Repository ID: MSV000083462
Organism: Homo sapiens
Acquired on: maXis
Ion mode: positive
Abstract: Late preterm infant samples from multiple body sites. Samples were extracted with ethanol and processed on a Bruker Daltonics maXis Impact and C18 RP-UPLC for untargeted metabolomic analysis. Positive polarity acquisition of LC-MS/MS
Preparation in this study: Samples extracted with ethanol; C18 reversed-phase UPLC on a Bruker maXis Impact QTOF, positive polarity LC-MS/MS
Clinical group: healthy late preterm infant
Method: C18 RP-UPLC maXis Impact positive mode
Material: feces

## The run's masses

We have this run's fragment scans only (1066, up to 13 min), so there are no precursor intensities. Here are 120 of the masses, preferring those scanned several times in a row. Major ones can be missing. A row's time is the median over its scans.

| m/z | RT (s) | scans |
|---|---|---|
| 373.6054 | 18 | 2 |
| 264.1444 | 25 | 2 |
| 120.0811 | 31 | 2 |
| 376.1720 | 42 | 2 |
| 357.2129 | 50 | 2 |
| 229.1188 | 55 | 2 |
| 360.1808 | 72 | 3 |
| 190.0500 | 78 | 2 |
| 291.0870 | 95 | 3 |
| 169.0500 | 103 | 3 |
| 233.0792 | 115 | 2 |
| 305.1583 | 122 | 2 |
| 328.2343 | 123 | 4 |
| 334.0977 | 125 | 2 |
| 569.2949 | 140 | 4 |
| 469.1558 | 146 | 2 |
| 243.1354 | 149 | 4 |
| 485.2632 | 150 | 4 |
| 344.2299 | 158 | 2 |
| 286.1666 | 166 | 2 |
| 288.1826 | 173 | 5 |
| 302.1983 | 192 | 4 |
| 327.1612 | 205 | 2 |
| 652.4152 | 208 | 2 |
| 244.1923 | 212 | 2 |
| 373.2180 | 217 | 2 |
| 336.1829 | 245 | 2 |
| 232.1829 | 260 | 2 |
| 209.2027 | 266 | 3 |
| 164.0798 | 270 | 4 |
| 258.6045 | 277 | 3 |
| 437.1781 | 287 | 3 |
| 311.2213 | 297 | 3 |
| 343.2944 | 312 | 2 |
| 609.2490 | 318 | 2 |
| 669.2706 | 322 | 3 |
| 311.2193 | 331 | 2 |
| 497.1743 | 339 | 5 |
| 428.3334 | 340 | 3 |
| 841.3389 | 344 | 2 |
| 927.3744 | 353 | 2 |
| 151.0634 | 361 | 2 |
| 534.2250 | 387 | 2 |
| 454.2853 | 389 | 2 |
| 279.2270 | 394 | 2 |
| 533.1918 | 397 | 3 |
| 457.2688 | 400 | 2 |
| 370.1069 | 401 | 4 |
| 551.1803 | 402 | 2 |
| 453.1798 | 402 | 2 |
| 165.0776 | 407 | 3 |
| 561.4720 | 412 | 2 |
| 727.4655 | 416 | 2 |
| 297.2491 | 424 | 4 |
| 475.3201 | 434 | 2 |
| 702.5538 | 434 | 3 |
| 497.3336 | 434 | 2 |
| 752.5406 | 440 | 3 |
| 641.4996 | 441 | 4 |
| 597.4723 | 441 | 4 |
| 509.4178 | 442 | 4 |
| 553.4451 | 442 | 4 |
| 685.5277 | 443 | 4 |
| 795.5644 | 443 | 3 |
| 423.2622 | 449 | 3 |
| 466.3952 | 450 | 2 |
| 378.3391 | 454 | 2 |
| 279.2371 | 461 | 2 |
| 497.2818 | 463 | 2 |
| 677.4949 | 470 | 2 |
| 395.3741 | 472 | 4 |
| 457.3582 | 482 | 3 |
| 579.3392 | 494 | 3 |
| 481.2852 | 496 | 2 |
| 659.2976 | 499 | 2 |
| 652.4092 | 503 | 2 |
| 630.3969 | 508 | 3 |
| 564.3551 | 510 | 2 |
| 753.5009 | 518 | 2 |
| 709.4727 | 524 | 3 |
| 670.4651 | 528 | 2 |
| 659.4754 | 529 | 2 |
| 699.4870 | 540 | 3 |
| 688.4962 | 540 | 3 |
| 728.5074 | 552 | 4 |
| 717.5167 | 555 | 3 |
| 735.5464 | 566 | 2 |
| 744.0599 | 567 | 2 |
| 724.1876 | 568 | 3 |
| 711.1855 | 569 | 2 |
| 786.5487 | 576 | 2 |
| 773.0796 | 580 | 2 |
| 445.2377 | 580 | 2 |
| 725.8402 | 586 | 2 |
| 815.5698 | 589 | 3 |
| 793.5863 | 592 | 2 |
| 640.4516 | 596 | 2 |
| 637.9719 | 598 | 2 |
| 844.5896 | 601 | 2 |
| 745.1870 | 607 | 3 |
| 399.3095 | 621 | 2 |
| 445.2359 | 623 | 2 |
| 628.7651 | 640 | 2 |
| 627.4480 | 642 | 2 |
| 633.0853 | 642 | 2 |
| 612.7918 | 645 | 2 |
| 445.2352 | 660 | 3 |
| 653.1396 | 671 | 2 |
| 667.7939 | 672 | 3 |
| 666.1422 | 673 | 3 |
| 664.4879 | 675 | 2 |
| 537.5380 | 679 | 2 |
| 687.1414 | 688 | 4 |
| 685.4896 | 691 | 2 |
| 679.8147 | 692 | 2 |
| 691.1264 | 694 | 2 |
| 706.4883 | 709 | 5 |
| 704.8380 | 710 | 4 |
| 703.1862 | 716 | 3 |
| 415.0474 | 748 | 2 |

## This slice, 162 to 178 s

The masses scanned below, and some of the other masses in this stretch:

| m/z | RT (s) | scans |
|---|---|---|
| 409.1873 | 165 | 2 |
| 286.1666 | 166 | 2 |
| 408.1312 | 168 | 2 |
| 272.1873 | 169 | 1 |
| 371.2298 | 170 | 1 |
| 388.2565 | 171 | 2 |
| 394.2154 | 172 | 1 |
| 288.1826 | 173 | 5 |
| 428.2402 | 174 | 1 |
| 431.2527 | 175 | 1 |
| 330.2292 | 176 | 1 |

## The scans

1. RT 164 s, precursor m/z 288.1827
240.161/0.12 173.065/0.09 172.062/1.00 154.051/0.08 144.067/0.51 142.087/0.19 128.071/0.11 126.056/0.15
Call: C14H26NO5+; most likely C14H25NO5 as [M+H]+. No structure assigned.
Assigned peaks:
- 240.161 = C13H22NO3+ (loss of CH4O2)
- 172.062 = C7H10NO4+ (loss of C7H16O)
- 154.051 = C7H8NO3+
- 144.067 = C6H10NO3+ (loss of C8H16O2)
- 142.087 = C7H12NO2+ (loss of C7H14O3)
- 128.071 = C6H10NO2+ (loss of C8H16O3)
- 126.056 = C6H8NO2+ (loss of C8H18O3)

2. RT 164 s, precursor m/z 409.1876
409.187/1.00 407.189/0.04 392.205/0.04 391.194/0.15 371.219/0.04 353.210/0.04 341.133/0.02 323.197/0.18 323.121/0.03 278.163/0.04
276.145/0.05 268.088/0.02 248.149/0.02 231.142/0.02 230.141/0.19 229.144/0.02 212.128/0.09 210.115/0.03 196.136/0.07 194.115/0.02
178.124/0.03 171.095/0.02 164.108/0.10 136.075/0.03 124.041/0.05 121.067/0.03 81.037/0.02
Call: Tentative composition C19H30NaO8+. A better scan would help confirm this.

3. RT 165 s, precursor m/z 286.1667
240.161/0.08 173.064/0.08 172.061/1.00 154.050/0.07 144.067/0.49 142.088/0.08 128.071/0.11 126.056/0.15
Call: C14H24NO5+; most likely C14H23NO5 as [M+H]+. No structure assigned.
Assigned peaks:
- 240.161 = C13H22NO3+ (loss of CH2O2)
- 172.061 = C7H10NO4+ (loss of C7H14O)
- 154.050 = C7H8NO3+ (loss of C7H16O2)
- 144.067 = C6H10NO3+ (loss of C8H14O2)
- 142.088 = C7H12NO2+ (loss of C7H12O3)
- 128.071 = C6H10NO2+ (loss of C8H14O3)
- 126.056 = C6H8NO2+ (loss of C8H16O3)

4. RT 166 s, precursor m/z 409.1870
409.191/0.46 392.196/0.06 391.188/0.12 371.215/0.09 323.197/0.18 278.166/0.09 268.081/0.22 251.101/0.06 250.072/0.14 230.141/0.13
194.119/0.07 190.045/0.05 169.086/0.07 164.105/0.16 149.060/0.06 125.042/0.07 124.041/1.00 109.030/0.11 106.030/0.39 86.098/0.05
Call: Tentative composition C19H30NaO8+. A better scan would help confirm this. Some main peaks are unassigned, so the spectrum may be mixed.

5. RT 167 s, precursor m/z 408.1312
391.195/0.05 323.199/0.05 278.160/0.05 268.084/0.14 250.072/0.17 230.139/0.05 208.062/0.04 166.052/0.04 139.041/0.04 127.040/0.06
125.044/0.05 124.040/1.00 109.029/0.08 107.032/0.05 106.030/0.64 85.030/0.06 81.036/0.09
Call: Level 3: related to the [M+H]+ ion of Poliothrysoside, O=C(OCC1OC(Oc2ccc(O)cc2CO)C(O)C(O)C1O)c1ccccc1, with +N -CH (+0.9952 Da). (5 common, 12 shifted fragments) So [M+H]+ of C19H21NO9. Treat the relationship as a lead only.
Assigned peaks:
- 268.084 = C12H14NO6+ (loss of C7H8O3)
- 250.072 = C12H12NO5+ (loss of C7H10O4)
- 208.062 = C10H10NO4+
- 166.052 = C8H8NO3+
- 127.040 = C6H7O3+
- 124.040 = C6H6NO2+
- 109.029 = C6H5O2+
- 106.030 = C6H4NO+
- 85.030 = C4H5O2+

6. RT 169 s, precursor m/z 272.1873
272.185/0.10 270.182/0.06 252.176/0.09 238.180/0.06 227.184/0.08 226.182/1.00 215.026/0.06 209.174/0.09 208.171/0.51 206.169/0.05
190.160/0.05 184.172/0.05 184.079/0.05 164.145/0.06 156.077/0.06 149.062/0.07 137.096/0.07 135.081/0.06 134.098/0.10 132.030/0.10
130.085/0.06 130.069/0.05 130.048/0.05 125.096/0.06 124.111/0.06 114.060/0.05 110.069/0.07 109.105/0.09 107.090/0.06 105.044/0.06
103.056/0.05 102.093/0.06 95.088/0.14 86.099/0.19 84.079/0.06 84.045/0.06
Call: C14H26NO4+; most likely C14H25NO4 as [M+H]+. No structure assigned.
Assigned peaks:
- 226.182 = C13H24NO2+ (loss of CH2O2)
- 208.171 = C13H22NO+ (loss of CH2O2 + H2O)
- 190.160 = C13H20N+
- 184.172 = C11H22NO+ (loss of C3H4O3)
- 164.145 = C11H18N+ (loss of C3H8O4)
- 149.062 = C9H9O2+
- 137.096 = C9H13O+ (loss of C5H13NO3)
- 135.081 = C9H11O+
- 134.098 = C9H12N+
- 132.030 = C4H6NO4+ (loss of C10H20)
- 125.096 = C8H13O+ (loss of C6H13NO3)
- 124.111 = C8H14N+ (loss of C6H12O4)
- 103.056 = C8H7+
- 102.093 = C5H12NO+ (loss of C9H14O3)
- 84.045 = C4H6NO+ (loss of C10H20O3)

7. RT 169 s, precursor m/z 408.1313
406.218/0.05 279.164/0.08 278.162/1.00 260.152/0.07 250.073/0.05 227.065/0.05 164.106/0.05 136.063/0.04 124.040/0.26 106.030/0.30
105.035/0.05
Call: The ion is C19H22NO9+. A better scan would help confirm this.

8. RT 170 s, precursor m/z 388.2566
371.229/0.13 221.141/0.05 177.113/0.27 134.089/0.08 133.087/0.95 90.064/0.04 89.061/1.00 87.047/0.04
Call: [M+NH4]+ of C16H34O9, probably Octaethylene glycol, OCCOCCOCCOCCOCCOCCOCCOCCO.
Ranked candidates for C16H34O9 [M+NH4]+:
- Octaethylene glycol, OCCOCCOCCOCCOCCOCCOCCOCCO, p=89%
- not listed, p=11%
Assigned peaks:
- 371.229 = C16H35O9+ (loss of NH3)
- 177.113 = C8H17O4+
- 133.087 = C6H13O3+
- 89.061 = C4H9O2+

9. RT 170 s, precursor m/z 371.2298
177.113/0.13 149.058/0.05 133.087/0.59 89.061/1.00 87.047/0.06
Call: Comes out with scan 8, and together they fit one molecule, C16H34O9, as [M+NH4]+ there and [M+H]+ here. [M+H]+ of C16H34O9: Octaethylene glycol, OCCOCCOCCOCCOCCOCCOCCOCCO.
Ranked candidates for C16H34O9 [M+H]+:
- Octaethylene glycol, OCCOCCOCCOCCOCCOCCOCCOCCO, p=91%
- not listed, p=9%
Assigned peaks:
- 177.113 = C8H17O4+ (loss of C8H18O5)
- 133.087 = C6H13O3+
- 89.061 = C4H9O2+

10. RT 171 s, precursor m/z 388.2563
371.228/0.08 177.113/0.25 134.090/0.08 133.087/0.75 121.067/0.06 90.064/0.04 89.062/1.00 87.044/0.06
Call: [M+NH4]+ of C16H34O9, probably Octaethylene glycol, OCCOCCOCCOCCOCCOCCOCCOCCO.
Ranked candidates for C16H34O9 [M+NH4]+:
- Octaethylene glycol, OCCOCCOCCOCCOCCOCCOCCOCCO, p=87%
- not listed, p=13%
Assigned peaks:
- 371.228 = C16H35O9+ (loss of NH3)
- 177.113 = C8H17O4+
- 133.087 = C6H13O3+
- 121.067 = C8H9O+
- 89.062 = C4H9O2+
- 87.044 = C4H7O2+

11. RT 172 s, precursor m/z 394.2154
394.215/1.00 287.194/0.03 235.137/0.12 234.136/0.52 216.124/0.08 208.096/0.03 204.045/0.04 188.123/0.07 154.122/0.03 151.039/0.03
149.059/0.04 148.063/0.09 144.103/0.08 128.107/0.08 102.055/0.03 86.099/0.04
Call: C23H28N3O3+; most likely C23H27N3O3 as [M+H]+. No structure assigned. A better scan would help confirm this.
Ranked candidates for C23H27N3O3 [M+H]+:
- CCOc1cc(C(=O)N(C)CCCc2cc(-c3ccccc3)n[nH]2)ccc1OC, p=6%
- CCOc1ccc(C(=O)NCCCc2cn(-c3ccccc3)nc2C)cc1OC, p=4%
- CCOc1ccc(C(=O)N2CCCN(Cc3ccc(C#N)cc3)CC2)cc1OC, p=4%
- not listed, p=86%
Assigned peaks:
- 394.215 = C23H28N3O3+ precursor
- 154.122 = C9H16NO+
- 151.039 = C8H7O3+
- 144.103 = C7H14NO2+
- 128.107 = C7H14NO+
- 102.055 = C4H8NO2+

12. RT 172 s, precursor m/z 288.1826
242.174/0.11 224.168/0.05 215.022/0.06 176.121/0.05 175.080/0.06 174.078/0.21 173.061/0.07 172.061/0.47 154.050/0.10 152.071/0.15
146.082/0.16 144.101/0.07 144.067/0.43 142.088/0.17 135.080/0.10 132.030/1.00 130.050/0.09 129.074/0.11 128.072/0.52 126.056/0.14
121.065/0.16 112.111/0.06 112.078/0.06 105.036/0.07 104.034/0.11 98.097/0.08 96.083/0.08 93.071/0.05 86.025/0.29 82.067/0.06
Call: C14H26NO5+; most likely C14H25NO5 as [M+H]+. No structure assigned.
Ranked candidates for C14H25NO5 [M+H]+:
- CC(C)OC1(C(=O)O)CCN(C(=O)OC(C)(C)C)CC1, p=4%
- CC(C)COCC(CC(C)C)NC(=O)C1OC1C(=O)O, p=4%
- CCCOC1(C(=O)O)CCN(C(=O)OC(C)(C)C)CC1, p=3%
- not listed, p=89%
Assigned peaks:
- 174.078 = C7H12NO4+ (loss of C7H14O)
- 172.061 = C7H10NO4+ (loss of C7H16O)
- 154.050 = C7H8NO3+
- 152.071 = C8H10NO2+
- 146.082 = C6H12NO3+ (loss of C8H14O2)
- 144.101 = C7H14NO2+ (loss of C7H12O3)
- 144.067 = C6H10NO3+ (loss of C8H16O2)
- 142.088 = C7H12NO2+ (loss of C7H14O3)
- 135.080 = C9H11O+
- 132.030 = C4H6NO4+ (loss of C10H20O)
- 130.050 = C5H8NO3+ (loss of C9H18O2)
- 128.072 = C6H10NO2+ (loss of C8H16O3)
- 126.056 = C6H8NO2+ (loss of C8H18O3)
- 121.065 = C8H9O+
- 112.078 = C6H10NO+ (loss of C8H16O4)
- 104.034 = C3H6NO3+ (loss of C11H20O2)
- 98.097 = C6H12N+ (loss of C8H14O5)
- 96.083 = C6H10N+ (loss of C8H16O5)
- 93.071 = C7H9+ (loss of C7H17NO5)
- 86.025 = C3H4NO2+
- 82.067 = C5H8N+

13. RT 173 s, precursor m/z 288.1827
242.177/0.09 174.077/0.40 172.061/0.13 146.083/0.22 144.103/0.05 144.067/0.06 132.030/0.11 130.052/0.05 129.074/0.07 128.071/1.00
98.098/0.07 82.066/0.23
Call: C14H26NO5+; most likely C14H25NO5 as [M+H]+. No structure assigned. Class: Carboxylic acids and derivatives.
Assigned peaks:
- 242.177 = C13H24NO3+ (loss of CH2O2)
- 174.077 = C7H12NO4+ (loss of C7H14O)
- 172.061 = C7H10NO4+ (loss of C7H16O)
- 146.083 = C6H12NO3+ (loss of C8H14O2)
- 144.103 = C7H14NO2+ (loss of C7H12O3)
- 144.067 = C6H10NO3+ (loss of C8H16O2)
- 132.030 = C4H6NO4+ (loss of C10H20O)
- 130.052 = C5H8NO3+ (loss of C9H18O2)
- 128.071 = C6H10NO2+ (loss of C8H16O3)
- 82.066 = C5H8N+

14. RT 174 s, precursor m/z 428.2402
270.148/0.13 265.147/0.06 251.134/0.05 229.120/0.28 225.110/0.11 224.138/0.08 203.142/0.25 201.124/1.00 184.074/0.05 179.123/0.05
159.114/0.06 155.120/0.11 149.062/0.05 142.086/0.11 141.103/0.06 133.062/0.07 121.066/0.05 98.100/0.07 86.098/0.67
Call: Fragments with one fitting formula: 86.098 C5H12N+. Candidate ion formulas, none certain: C20H34N3O7+, score 0.09. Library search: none.

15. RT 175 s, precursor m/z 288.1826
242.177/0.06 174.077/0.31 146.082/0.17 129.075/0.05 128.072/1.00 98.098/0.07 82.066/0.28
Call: C14H26NO5+; most likely C14H25NO5 as [M+H]+. No structure assigned.
Assigned peaks:
- 242.177 = C13H24NO3+ (loss of CH2O2)
- 174.077 = C7H12NO4+ (loss of C7H14O)
- 146.082 = C6H12NO3+ (loss of C8H14O2)
- 128.072 = C6H10NO2+ (loss of C8H16O3)
- 98.098 = C6H12N+ (loss of C8H14O5)
- 82.066 = C5H8N+

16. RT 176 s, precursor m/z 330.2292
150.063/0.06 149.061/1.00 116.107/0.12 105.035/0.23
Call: Tentative composition C17H32NO5+. This spectrum alone may not be enough to confirm it.
Assigned peaks:
- 149.061 = C9H9O2+
- 105.035 = C7H5O+

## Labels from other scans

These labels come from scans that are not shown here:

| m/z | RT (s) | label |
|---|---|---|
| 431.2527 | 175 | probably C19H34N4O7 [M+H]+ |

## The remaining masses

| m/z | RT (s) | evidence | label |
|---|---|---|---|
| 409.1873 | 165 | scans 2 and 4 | tentatively C19H30NaO8+ |
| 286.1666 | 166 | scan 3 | probably C14H23NO5 [M+H]+ |
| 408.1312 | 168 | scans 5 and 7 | probably C19H21NO9 [M+H]+ |
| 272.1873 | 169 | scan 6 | probably C14H25NO4 [M+H]+ |
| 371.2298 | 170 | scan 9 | Octaethylene glycol, C16H34O9 [M+H]+, usually a lab contaminant |
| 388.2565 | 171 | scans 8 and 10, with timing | probably [M+NH4]+ of the molecule that gives 371.2298 (Octaethylene glycol), usually a lab contaminant |
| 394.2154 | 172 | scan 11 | probably C23H27N3O3 [M+H]+ |
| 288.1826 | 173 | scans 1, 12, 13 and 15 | probably C14H25NO5 [M+H]+ |
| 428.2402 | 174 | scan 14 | unknown |
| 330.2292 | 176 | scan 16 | tentatively C17H32NO5+ |

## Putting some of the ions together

- At 170 s, 2 masses probably come from one molecule, Octaethylene glycol (C16H34O9), usually a lab contaminant: 371.2298 [M+H]+ and 388.2565 [M+NH4]+.